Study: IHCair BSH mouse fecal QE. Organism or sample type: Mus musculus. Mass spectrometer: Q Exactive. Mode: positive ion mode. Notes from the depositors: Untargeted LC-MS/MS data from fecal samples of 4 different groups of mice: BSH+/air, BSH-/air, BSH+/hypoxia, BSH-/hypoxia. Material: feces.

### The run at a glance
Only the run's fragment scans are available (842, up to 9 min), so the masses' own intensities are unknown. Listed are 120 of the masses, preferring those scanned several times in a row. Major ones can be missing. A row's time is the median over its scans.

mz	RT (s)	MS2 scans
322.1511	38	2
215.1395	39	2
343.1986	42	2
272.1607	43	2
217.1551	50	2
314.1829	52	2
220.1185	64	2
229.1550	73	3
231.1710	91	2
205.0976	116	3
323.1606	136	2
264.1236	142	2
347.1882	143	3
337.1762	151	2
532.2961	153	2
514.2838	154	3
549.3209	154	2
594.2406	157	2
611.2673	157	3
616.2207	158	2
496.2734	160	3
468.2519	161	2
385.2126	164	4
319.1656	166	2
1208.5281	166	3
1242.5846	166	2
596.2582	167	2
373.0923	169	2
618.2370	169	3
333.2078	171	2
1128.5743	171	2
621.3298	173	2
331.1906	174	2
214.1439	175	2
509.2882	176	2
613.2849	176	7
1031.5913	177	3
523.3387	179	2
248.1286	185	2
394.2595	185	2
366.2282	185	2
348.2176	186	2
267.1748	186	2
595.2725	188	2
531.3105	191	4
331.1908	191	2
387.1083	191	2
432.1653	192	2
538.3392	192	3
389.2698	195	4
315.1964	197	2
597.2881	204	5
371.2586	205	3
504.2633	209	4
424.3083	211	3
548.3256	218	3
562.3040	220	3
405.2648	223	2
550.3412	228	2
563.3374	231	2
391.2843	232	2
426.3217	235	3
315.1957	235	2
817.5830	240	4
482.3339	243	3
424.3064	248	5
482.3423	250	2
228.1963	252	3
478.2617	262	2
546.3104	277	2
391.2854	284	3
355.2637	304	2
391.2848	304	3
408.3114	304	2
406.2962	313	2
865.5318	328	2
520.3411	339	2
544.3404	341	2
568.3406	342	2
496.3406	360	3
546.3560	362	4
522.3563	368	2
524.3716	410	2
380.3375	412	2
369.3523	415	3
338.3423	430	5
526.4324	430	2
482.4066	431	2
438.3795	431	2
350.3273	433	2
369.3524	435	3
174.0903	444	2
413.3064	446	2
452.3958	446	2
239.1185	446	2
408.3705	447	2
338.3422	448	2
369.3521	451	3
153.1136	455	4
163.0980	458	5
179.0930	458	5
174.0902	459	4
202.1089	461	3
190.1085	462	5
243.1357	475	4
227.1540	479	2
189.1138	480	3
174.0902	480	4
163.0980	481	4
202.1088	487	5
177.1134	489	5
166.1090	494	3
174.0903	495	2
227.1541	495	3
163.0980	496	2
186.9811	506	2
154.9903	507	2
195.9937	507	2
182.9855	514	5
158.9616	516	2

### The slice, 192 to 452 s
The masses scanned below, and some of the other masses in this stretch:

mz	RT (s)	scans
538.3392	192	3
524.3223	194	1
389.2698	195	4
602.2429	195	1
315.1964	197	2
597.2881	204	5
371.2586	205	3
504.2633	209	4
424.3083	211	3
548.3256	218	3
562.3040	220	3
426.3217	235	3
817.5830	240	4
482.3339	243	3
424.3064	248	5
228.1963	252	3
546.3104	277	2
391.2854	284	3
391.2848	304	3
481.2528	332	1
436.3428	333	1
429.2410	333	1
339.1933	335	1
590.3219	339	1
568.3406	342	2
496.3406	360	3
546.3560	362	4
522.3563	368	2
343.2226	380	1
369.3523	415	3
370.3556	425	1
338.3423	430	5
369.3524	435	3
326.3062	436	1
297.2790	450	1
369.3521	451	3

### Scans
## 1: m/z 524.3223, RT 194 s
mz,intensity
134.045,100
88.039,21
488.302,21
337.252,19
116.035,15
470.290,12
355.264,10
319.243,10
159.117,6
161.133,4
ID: C28H46NO8+; most likely C28H45NO8 as [M+H]+. No structure assigned. Likely class: Steroids and steroid derivatives.
Assigned peaks: m/z 88.039 C3H6NO2+ | m/z 116.035 C4H6NO3+ | m/z 134.045 C4H8NO4+ | m/z 159.117 C12H15+ | m/z 161.133 C12H17+ | m/z 355.264 C24H35O2+ | m/z 470.290 C28H40NO5+ | m/z 488.302 C28H42NO6+

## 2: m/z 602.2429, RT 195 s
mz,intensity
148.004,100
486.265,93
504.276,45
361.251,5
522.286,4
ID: [M+Na]+ of C26H45NO9S2; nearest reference C1C(OS(=O)(=O)O)CCC2(C)C1CCC1C2CC(O)C2(C)C(C(C)CCC(=O)NCCS(=O)(=O)O)CCC12, or a close isomer. Could also be CC(CCC(=O)NCCS(=O)(=O)O)C1CCC2C3C(O)CC4CC(OS(=O)(=O)O)CCC4(C)C3CCC12C.
Assigned peaks: m/z 486.265 C25H42O7S+• | m/z 504.276 C26H43NNaO5S+ | m/z 522.286 C26H45NNaO6S+

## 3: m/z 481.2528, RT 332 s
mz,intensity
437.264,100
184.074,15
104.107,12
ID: Precursor loses CO2 to 437.264. Fragments with one fitting formula: 104.107 C5H14NO+.

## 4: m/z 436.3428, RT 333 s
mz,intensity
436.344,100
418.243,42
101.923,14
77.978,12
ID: Ion formula probably C26H46NO4+.

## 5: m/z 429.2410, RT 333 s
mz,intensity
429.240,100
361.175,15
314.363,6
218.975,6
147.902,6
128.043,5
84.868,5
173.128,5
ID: Ion formula C24H38KO4+; adduct and structure open. Another ion of the same compound would help confirm this.

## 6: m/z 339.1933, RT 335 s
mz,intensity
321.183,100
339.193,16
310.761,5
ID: Ion formula probably C20H28NaO3+.
Assigned peaks: m/z 321.183 C20H26NaO2+ | m/z 339.193 C20H28NaO3+ precursor
Possible structures for C20H28O3 [M+Na]+ (probability): 44% CC(C)(O)c1ccc2c(c1)CCC1C(C)(C(=O)O)CCCC21C | 56% not listed

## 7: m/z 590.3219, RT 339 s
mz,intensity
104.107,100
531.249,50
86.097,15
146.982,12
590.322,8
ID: Tentatively the lipid LPC 22:6 (C30H50NO7P, [M+Na]+).
Assigned peaks: m/z 86.097 C5H12N+ | m/z 104.107 C5H14NO+ | m/z 146.982 C2H5NaO4P+ | m/z 531.249 C27H41NaO7P+ | m/z 590.322 C30H50NNaO7P+ precursor

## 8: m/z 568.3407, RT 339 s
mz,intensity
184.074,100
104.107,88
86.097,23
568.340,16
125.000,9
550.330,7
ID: Appears at about the same time as scan 7, and the two masses fit one molecule, C30H50NO7P, as [M+Na]+ there and [M+H]+ here. Level 3: LPC 22:6 | C30H50NO7P | [M+H]+. Double-bond position and branching are not determined.
Assigned peaks: m/z 86.097 C5H12N+ | m/z 104.107 C5H14NO+ | m/z 125.000 C2H6O4P+ | m/z 184.074 C5H15NO4P+ | m/z 550.330 C30H49NO6P+ | m/z 568.340 C30H51NO7P+ precursor

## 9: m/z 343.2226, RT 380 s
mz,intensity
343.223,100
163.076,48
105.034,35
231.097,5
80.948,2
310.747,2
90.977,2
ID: Formula candidates: C17H31N2O5+ 0.61. If right, neutral C17H30N2O5, [M+H]+. If C17H31N2O5+: assigned product ions: 231.097 C9H15N2O5+, 163.076 C10H11O2+, 105.034 C7H5O+.

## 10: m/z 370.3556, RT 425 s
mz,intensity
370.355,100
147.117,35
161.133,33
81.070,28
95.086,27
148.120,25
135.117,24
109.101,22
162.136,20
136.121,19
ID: Ion formula C27H45+; adduct and structure open. What was isolated is the M+1 isotope of that ion.

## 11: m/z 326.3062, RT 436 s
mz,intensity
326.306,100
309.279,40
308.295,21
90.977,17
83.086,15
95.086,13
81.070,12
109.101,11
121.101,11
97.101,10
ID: Tentatively the lipid NAE 18:1 (C20H39NO2, [M+H]+).
Assigned peaks: m/z 81.070 C6H9+ | m/z 83.086 C6H11+ | m/z 95.086 C7H11+ | m/z 97.101 C7H13+ | m/z 109.101 C8H13+ | m/z 121.101 C9H13+ | m/z 308.295 C20H38NO+ | m/z 309.279 C20H37O2+ | m/z 326.306 C20H40NO2+ precursor

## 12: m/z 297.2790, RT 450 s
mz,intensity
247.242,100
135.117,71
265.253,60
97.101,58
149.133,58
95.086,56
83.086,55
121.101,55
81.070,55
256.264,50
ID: C19H37O2+; most likely C19H36O2 as [M+H]+. No structure assigned.
Assigned peaks: m/z 81.070 C6H9+ | m/z 83.086 C6H11+ | m/z 95.086 C7H11+ | m/z 97.101 C7H13+ | m/z 121.101 C9H13+ | m/z 135.117 C10H15+ | m/z 149.133 C11H17+ | m/z 247.242 C18H31+ | m/z 265.253 C18H33O+

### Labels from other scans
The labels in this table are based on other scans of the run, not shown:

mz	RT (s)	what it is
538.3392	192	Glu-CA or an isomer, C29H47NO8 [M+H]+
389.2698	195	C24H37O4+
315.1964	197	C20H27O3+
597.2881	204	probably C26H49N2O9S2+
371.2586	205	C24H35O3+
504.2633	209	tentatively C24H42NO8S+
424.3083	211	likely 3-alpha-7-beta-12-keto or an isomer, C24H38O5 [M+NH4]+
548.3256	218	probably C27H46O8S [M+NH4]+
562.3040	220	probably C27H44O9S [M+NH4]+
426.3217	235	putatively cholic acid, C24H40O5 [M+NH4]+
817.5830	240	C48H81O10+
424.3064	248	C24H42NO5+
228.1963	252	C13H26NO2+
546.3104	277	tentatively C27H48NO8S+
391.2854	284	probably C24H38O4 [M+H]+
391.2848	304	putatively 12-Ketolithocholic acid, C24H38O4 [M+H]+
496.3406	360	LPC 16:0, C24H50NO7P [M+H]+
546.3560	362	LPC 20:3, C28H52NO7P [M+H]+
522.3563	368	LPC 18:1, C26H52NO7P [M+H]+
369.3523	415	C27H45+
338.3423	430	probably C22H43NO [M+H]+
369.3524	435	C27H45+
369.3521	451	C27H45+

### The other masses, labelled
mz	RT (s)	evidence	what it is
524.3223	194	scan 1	probably C28H45NO8 [M+H]+
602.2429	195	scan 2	tentatively CC(CCC(=O)NCCS(=O)(=O)O)C1CCC2C3CCC4CC(OS(=O)(=O)O)CCC4(C)C3CC(O)C12C or an isomer, C26H45NO9S2 [M+Na]+
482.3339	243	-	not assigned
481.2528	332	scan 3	not assigned
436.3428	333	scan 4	tentatively C26H46NO4+
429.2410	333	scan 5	probably C24H38KO4+
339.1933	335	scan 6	tentatively C20H28NaO3+
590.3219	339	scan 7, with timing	probably [M+Na]+ of the molecule that gives 568.3406 (LPC 22:6)
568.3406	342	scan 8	LPC 22:6, C30H50NO7P [M+H]+
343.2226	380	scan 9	not assigned
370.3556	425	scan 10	perhaps an isotope peak of C27H45+
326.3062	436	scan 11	tentatively NAE 18:1, C20H39NO2 [M+H]+
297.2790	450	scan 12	probably C19H36O2 [M+H]+

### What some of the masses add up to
- At 342 s, 2 masses probably come from one molecule, LPC 22:6 (C30H50NO7P): 568.3406 [M+H]+ and 590.3219 [M+Na]+.